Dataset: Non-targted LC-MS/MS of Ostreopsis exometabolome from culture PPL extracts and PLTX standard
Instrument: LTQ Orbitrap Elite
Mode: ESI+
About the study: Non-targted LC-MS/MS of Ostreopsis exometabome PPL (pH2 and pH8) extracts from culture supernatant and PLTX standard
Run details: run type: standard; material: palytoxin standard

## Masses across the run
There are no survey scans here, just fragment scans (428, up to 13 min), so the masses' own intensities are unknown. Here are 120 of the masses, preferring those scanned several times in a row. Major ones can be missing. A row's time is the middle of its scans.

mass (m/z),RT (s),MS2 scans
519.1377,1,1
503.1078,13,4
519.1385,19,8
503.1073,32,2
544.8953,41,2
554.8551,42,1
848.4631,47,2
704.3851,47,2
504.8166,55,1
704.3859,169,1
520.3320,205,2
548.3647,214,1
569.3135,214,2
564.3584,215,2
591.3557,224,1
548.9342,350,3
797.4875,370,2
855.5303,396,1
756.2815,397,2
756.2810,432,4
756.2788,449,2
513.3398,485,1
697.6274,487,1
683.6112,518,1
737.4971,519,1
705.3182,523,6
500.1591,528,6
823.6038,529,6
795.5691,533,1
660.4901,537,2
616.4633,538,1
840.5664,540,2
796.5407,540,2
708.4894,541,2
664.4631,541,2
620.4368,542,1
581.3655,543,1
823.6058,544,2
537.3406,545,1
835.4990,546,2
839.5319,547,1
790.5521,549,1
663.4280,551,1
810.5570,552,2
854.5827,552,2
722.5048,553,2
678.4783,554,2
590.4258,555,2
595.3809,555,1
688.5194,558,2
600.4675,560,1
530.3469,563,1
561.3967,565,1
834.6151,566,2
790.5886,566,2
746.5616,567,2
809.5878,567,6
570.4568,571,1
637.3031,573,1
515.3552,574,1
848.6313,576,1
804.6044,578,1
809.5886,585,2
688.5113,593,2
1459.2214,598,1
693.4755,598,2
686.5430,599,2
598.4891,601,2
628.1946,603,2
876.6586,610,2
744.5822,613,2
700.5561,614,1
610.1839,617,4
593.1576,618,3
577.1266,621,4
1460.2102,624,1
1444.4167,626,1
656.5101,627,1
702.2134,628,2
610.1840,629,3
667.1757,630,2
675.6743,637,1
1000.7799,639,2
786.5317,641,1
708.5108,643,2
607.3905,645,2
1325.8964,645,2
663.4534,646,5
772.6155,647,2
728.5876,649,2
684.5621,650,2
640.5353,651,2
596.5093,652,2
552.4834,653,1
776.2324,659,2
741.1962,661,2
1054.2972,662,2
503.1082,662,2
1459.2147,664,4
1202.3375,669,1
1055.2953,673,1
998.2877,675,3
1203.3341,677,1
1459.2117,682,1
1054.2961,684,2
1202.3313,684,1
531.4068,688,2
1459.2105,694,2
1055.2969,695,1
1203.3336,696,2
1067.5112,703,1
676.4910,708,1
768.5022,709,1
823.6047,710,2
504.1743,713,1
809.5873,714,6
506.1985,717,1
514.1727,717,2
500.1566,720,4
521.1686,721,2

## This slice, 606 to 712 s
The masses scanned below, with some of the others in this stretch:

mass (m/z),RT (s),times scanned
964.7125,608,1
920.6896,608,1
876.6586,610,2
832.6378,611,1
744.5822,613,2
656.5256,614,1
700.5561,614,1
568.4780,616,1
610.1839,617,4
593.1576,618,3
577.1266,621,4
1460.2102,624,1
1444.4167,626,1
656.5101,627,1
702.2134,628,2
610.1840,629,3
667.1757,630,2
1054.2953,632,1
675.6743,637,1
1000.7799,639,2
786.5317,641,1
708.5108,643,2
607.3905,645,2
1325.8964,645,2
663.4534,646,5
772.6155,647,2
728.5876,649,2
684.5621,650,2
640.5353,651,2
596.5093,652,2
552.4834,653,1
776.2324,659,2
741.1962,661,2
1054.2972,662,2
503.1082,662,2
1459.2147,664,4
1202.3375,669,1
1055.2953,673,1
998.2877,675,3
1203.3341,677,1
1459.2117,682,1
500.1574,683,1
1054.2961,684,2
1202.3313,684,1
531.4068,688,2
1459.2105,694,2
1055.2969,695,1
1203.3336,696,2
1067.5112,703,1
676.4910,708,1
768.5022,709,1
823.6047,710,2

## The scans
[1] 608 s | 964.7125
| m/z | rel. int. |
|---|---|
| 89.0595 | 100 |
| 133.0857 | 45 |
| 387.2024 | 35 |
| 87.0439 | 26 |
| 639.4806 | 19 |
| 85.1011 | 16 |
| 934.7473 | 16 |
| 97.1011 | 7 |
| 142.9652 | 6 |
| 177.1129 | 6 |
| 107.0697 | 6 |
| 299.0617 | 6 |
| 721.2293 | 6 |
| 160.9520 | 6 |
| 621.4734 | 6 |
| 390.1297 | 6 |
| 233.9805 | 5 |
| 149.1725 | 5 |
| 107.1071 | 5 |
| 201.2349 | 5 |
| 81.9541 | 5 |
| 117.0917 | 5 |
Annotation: [M+NH4]+ of C48H98O17; a weak lead is CCCCCCCCCCCCCCCCOCCOCCOCCOCCOCCOCCOCCOCCOCCOCCOCCOCCOCCOCCOCCOCCO or something close to it. Estimated probability 0.57.
Peak formulas, by exact mass:
  85.1011 = C6H13+
  87.0439 = C4H7O2+
  89.0595 = C4H9O2+
  97.1011 = C7H13+
  107.0697 = C4H11O3+
  117.0917 = C6H13O2+
  133.0857 = C6H13O3+
  299.0617 = C9H15O11+
  387.2024 = C19H31O8+

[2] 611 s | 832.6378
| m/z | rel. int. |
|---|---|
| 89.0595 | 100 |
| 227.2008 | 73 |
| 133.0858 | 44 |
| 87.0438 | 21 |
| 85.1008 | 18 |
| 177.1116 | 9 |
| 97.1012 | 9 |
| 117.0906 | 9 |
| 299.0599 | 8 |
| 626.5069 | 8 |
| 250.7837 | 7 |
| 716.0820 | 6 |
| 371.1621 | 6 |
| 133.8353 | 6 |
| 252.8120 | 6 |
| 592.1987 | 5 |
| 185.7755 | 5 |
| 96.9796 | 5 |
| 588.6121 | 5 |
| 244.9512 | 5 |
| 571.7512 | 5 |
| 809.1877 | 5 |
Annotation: Likely formula C42H86O14 ([M+NH4]+, ion C42H90NO14+). This scan alone may not settle the call. Estimated probability 0.88.
Peak formulas, by exact mass:
  85.1008 = C6H13+
  87.0438 = C4H7O2+
  89.0595 = C4H9O2+
  97.1012 = C7H13+
  117.0906 = C6H13O2+
  133.0858 = C6H13O3+
  177.1116 = C8H17O4+
  227.2008 = C14H27O2+
  299.0599 = C9H15O11+

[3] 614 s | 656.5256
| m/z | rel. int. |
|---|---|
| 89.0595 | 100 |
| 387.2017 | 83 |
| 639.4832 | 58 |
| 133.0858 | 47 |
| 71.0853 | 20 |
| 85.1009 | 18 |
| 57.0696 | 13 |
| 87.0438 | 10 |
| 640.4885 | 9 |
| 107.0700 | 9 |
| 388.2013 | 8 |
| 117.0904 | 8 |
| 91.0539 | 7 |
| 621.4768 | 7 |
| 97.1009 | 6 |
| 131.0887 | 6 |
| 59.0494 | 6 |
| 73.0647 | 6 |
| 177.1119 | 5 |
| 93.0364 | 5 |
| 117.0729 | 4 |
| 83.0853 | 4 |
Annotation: By mass alone: 133.0858 C6H13O3+, 107.0700 C4H11O3+, 97.1009 C7H13+, 91.0539 C7H7+, 89.0595 C4H9O2+, 87.0438 C4H7O2+, 85.1009 C6H13+, 73.0647 C4H9O+, 71.0853 C5H11+, 59.0494 C3H7O+, 57.0696 C4H9+.

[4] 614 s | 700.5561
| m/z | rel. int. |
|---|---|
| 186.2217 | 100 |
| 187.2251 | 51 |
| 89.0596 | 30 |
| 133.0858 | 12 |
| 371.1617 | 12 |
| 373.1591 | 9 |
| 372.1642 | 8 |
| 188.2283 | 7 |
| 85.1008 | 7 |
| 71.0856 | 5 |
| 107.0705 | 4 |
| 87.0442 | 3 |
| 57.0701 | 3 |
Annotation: Tentative composition C36H78NO11+. Estimated probability 0.75.
Peak formulas, by exact mass:
  71.0856 = C5H11+
  85.1008 = C6H13+
  89.0596 = C4H9O2+
  133.0858 = C6H13O3+
  186.2217 = C12H28N+

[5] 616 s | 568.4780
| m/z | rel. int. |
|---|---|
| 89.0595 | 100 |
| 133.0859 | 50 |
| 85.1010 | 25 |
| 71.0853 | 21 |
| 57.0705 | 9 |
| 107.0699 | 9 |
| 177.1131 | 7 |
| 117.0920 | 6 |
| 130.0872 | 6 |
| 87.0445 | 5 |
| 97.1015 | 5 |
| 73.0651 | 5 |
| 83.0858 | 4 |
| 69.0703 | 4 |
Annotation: [M+NH4]+ of C30H62O8; a weak lead is CCCCCCCCCCCCCCCCOCCOCCOCCOCCOCCOCCOCCO or something close to it. Estimated probability 0.65.
Peak formulas, by exact mass:
  57.0705 = C4H9+
  71.0853 = C5H11+
  73.0651 = C4H9O+
  83.0858 = C6H11+
  85.1010 = C6H13+
  87.0445 = C4H7O2+
  97.1015 = C7H13+
  107.0699 = C4H11O3+

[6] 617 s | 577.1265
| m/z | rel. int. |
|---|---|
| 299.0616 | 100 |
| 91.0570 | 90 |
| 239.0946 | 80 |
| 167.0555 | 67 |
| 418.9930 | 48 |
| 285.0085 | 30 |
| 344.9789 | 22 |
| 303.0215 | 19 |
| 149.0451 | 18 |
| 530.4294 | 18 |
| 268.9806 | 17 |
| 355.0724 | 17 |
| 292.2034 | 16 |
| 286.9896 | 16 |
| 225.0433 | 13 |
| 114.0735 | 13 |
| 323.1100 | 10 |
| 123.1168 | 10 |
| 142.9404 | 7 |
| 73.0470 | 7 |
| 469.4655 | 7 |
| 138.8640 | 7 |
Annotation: Reads as siloxane background ion. Estimated probability 0.95.

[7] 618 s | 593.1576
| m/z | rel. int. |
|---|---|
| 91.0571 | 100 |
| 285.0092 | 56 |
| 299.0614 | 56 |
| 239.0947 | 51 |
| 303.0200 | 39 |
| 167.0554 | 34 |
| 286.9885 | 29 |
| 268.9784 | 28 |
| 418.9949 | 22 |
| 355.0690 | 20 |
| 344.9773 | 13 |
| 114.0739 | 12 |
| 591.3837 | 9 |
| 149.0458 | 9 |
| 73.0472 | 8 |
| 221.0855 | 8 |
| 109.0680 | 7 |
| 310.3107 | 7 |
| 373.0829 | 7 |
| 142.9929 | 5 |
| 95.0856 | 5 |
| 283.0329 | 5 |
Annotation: Reads as siloxane background ion. Estimated probability 0.95.

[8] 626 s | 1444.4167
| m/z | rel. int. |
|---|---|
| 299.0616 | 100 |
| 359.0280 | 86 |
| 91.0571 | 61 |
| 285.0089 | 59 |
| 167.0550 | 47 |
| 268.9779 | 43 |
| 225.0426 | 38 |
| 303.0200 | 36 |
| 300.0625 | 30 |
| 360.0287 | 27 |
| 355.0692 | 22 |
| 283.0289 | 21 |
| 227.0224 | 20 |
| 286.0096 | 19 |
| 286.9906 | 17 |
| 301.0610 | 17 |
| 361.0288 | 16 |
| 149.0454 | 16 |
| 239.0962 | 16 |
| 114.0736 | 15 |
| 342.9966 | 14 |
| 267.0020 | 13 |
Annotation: Reads as siloxane background ion. Estimated probability 0.95.

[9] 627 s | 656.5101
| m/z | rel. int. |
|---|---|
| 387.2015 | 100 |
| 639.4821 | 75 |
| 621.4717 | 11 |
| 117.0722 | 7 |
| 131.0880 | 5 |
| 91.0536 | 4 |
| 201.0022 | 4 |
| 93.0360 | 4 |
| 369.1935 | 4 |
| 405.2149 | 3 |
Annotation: Mass differences fit NH3 to 639.4821, H2O + NH3 to 621.4717.

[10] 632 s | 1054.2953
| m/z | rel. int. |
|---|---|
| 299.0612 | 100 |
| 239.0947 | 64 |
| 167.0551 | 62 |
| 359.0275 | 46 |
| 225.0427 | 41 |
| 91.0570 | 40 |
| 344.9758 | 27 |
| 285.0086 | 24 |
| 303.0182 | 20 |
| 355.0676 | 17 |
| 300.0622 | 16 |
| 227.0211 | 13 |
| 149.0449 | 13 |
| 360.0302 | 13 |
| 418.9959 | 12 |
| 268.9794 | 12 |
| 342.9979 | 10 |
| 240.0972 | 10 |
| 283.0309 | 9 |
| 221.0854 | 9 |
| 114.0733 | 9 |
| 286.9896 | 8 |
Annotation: Reads as siloxane background ion. Estimated probability 0.95.

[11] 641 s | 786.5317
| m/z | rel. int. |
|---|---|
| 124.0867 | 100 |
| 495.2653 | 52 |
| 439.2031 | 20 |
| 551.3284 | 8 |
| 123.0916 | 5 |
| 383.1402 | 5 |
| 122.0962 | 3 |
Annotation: By mass alone: 124.0867 C6H10N3+, 123.0916 C7H11N2+.

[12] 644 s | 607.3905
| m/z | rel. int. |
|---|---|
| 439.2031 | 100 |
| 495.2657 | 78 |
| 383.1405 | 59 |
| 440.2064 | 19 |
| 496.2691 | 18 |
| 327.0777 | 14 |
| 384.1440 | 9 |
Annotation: Likely formula C38H55O4P ([M+H]+, ion C38H56O4P+). Estimated probability 0.83.
Structure candidates for C38H55O4P [M+H]+, most likely first:
  CC(C)(C)c1ccc(OP(=O)(Oc2ccc(C(C)(C)C)cc2C(C)(C)C)Oc2ccc(C(C)(C)C)cc2C(C)(C)C)cc1 (in silico): 0.20
  not listed: 0.80
Peak formulas, by exact mass:
  327.0777 = C18H16O4P+
  383.1405 = C22H24O4P+
  439.2031 = C26H32O4P+
  495.2657 = C30H40O4P+

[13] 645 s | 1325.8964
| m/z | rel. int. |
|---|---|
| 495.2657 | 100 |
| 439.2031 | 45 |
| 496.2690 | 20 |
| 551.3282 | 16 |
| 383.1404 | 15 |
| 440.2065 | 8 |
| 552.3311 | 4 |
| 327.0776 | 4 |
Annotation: [2M+H]+ of C42H63O4P, probably Tris(2,4-di-tert-butylphenyl)phosphate, CC(C)(C)c1ccc(OP(=O)(Oc2ccc(C(C)(C)C)cc2C(C)(C)C)Oc2ccc(C(C)(C)C)cc2C(C)(C)C)c(C(C)(C)C)c1. Another ion of the same compound would help confirm this. Estimated probability 0.81.

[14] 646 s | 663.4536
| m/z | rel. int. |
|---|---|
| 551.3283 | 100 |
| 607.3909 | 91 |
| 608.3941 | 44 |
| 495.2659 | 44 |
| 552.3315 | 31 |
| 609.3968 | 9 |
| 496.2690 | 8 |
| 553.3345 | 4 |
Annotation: Appears at about the same time as scan 13, and the two masses fit one molecule, C42H63O4P, as [2M+H]+ there and [M+H]+ here. Neutral formula C42H63O4P ([M+H]+); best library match Tris(2,4-di-tert-butylphenyl)phosphate, SMILES CC(C)(C)c1ccc(OP(=O)(Oc2ccc(C(C)(C)C)cc2C(C)(C)C)Oc2ccc(C(C)(C)C)cc2C(C)(C)C)c(C(C)(C)C)c1.
Peak formulas, by exact mass:
  495.2659 = C30H40O4P+
  551.3283 = C34H48O4P+
  607.3909 = C38H56O4P+ (C4H8 lost)

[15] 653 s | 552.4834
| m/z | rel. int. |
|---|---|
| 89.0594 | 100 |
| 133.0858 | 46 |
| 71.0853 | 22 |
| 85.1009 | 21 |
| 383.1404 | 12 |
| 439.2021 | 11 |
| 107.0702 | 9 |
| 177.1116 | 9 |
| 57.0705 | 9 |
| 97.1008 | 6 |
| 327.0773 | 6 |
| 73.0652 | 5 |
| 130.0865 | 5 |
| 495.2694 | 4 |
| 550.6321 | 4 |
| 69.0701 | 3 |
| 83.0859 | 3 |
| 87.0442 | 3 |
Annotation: [M+NH4]+ of C30H62O7; a weak lead is CCCCCCCCCCCCCCCCCCOCCOCCOCCOCCOCCOCCO or something close to it. Estimated probability 0.63.
Peak formulas, by exact mass:
  57.0705 = C4H9+
  71.0853 = C5H11+
  73.0652 = C4H9O+
  85.1009 = C6H13+
  97.1008 = C7H13+
  107.0702 = C4H11O3+

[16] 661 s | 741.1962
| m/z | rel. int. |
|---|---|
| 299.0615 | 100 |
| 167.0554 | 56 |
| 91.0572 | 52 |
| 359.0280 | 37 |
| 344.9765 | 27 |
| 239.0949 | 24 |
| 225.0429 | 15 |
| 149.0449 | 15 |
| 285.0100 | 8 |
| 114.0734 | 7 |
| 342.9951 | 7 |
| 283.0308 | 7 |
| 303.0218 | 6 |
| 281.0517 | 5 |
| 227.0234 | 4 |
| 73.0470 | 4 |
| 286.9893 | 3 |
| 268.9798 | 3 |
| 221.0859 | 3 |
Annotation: Reads as siloxane background ion. Estimated probability 0.95.

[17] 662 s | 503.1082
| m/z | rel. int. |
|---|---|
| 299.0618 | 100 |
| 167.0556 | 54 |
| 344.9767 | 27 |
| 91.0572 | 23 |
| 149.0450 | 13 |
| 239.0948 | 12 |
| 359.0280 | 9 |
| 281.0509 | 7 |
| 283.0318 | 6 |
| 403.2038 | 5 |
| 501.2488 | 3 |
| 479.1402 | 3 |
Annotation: Reads as siloxane background ion. Estimated probability 0.95.

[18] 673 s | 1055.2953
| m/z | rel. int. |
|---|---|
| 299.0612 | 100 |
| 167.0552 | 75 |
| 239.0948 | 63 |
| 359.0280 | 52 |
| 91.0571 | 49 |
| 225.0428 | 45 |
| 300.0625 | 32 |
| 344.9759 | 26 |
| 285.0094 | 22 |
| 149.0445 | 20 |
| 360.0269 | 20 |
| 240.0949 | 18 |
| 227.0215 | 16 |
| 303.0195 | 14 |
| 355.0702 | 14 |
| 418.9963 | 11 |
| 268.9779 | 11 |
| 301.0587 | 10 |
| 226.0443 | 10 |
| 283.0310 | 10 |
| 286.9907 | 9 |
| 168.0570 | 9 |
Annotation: Reads as siloxane background ion. Estimated probability 0.95.

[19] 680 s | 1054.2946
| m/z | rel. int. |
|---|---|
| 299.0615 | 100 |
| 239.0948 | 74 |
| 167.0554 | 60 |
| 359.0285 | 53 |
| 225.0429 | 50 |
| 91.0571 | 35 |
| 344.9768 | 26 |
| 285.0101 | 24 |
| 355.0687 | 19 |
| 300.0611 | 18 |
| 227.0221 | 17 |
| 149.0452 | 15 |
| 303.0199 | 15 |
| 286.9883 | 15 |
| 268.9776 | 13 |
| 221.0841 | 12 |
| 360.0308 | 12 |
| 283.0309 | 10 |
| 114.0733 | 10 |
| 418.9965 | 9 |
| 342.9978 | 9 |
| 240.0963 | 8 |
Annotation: Reads as siloxane background ion. Estimated probability 0.95.

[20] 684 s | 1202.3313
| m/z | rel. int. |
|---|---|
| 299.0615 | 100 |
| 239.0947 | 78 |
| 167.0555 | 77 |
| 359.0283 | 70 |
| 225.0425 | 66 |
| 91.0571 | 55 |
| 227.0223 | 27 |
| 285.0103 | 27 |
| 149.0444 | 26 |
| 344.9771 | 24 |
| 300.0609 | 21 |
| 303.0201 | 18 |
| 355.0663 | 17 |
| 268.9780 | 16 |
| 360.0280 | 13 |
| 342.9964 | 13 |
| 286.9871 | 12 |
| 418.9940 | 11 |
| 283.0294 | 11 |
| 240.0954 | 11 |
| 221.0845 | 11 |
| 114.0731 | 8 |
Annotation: Reads as siloxane background ion. Estimated probability 0.95.

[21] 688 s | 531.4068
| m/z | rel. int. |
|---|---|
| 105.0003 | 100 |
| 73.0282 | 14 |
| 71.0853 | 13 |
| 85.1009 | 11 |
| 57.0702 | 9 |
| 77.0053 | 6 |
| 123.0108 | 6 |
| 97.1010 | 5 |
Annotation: [M+H]+ of C30H58O5S; probably CCCCCCCCCCCCOC(=O)CCSCCC(=O)OCCCCCCC(O)CCCCC or a near isomer. Estimated probability 0.86. Likely class: Carboxylic acids and derivatives.
Peak formulas, by exact mass:
  57.0702 = C4H9+
  71.0853 = C5H11+
  73.0282 = C3H5O2+
  77.0053 = C2H5OS+
  85.1009 = C6H13+
  97.1010 = C7H13+
  105.0003 = C3H5O2S+
  123.0108 = C3H7O3S+

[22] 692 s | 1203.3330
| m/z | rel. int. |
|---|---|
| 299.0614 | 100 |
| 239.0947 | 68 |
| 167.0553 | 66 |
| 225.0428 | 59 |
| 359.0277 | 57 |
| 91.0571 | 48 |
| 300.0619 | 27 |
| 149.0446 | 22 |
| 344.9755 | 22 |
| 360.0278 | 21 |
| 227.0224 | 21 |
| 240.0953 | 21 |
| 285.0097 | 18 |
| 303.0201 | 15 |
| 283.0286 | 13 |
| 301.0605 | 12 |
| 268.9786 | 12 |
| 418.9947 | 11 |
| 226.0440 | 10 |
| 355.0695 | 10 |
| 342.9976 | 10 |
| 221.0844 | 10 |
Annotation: Reads as siloxane background ion. Estimated probability 0.95.

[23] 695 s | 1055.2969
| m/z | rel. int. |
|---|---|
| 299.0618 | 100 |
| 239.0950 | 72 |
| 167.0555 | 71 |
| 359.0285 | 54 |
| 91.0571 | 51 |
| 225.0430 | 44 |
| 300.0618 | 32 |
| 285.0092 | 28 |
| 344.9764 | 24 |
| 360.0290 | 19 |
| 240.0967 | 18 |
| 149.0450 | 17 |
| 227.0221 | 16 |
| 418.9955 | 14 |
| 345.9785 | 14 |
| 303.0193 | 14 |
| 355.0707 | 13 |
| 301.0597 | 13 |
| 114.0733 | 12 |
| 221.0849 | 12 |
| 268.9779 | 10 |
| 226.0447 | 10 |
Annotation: Reads as siloxane background ion. Estimated probability 0.95.

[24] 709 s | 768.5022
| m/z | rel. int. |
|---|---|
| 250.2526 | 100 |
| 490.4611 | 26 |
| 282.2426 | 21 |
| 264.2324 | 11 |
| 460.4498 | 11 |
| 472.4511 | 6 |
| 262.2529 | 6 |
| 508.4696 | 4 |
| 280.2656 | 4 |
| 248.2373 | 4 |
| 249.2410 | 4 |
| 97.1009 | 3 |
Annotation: Likely the lipid PI-Cer 32:1;O3 (C38H74NO12P, [M+H]+). Estimated probability 0.74.
Peak formulas, by exact mass:
  250.2526 = C17H32N+
  262.2529 = C18H32N+
  264.2324 = C17H30NO+
  282.2426 = C17H32NO2+
  460.4498 = C31H58NO+
  472.4511 = C32H58NO+
  490.4611 = C32H60NO2+
  508.4696 = C32H62NO3+

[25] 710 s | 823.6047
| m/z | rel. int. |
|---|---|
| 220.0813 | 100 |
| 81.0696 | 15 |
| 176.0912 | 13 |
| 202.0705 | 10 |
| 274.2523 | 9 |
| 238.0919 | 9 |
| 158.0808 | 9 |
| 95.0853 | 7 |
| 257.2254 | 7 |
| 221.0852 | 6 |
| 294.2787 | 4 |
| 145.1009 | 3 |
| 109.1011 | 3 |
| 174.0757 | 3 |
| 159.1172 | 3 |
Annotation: By mass alone: 95.0853 C7H11+, 81.0696 C6H9+.

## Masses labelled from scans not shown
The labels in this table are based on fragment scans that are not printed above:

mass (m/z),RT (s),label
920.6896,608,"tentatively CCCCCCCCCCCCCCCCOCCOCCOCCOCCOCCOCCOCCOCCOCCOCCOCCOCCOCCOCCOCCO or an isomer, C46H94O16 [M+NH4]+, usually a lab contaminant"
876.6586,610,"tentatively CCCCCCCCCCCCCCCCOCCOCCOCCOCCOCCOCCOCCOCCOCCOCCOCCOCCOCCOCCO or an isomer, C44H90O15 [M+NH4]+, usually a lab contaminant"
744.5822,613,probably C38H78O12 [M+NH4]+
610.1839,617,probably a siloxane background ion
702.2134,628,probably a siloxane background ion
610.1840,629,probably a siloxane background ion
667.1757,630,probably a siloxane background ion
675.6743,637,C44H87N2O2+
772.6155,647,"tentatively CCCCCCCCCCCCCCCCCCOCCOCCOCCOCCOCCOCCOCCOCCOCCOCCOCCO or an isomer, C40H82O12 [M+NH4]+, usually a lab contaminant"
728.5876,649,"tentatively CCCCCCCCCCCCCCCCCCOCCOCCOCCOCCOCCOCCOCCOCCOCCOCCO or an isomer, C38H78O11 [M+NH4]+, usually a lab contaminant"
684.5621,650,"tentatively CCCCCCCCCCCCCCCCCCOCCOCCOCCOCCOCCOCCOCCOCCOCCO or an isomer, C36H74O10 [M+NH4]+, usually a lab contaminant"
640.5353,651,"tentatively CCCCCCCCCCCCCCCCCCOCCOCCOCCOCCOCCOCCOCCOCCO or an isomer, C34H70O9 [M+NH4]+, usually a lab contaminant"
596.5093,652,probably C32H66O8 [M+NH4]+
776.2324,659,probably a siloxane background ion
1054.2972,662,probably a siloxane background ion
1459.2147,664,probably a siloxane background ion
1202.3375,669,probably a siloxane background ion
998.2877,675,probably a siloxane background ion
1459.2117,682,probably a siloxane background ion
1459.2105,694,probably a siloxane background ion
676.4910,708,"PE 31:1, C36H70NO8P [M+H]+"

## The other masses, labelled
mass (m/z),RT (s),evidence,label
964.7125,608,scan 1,"tentatively CCCCCCCCCCCCCCCCOCCOCCOCCOCCOCCOCCOCCOCCOCCOCCOCCOCCOCCOCCOCCOCCO or an isomer, C48H98O17 [M+NH4]+, usually a lab contaminant"
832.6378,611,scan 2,probably C42H86O14 [M+NH4]+
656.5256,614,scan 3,unassigned
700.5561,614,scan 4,tentatively C36H78NO11+
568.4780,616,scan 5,"tentatively CCCCCCCCCCCCCCCCOCCOCCOCCOCCOCCOCCOCCO or an isomer, C30H62O8 [M+NH4]+, usually a lab contaminant"
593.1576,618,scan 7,probably a siloxane background ion
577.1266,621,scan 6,probably a siloxane background ion
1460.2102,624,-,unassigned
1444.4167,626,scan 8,probably a siloxane background ion
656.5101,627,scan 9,unassigned
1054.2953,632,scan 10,probably a siloxane background ion
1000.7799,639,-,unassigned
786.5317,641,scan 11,unassigned
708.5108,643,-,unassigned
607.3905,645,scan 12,probably C38H55O4P [M+H]+
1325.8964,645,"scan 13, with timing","probably [2M+H]+ of the molecule that gives 663.4534 (putatively Tris(2,4-di-tert-butylphenyl)phosphate), usually a lab contaminant"
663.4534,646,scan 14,"putatively Tris(2,4-di-tert-butylphenyl)phosphate, C42H63O4P [M+H]+, usually a lab contaminant"
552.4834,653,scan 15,"tentatively CCCCCCCCCCCCCCCCCCOCCOCCOCCOCCOCCOCCO or an isomer, C30H62O7 [M+NH4]+, usually a lab contaminant"
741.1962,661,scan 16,probably a siloxane background ion
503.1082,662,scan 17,probably a siloxane background ion
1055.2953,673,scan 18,probably a siloxane background ion
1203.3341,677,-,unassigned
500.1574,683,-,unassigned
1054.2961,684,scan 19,probably a siloxane background ion
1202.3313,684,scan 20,probably a siloxane background ion
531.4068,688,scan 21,"likely CCCCCCCCCCCCOC(=O)CCSCCC(=O)OCCCCCCC(O)CCCCC or an isomer, C30H58O5S [M+H]+, usually a lab contaminant"
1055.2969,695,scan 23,probably a siloxane background ion
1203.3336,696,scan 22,probably a siloxane background ion
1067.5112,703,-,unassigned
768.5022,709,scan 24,"likely PI-Cer 32:1;O3, C38H74NO12P [M+H]+"
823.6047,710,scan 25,unassigned

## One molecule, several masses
- At 646 s, 2 masses probably come from one molecule, putatively Tris(2,4-di-tert-butylphenyl)phosphate (C42H63O4P), usually a lab contaminant: 663.4534 [M+H]+ and 1325.8964 [2M+H]+.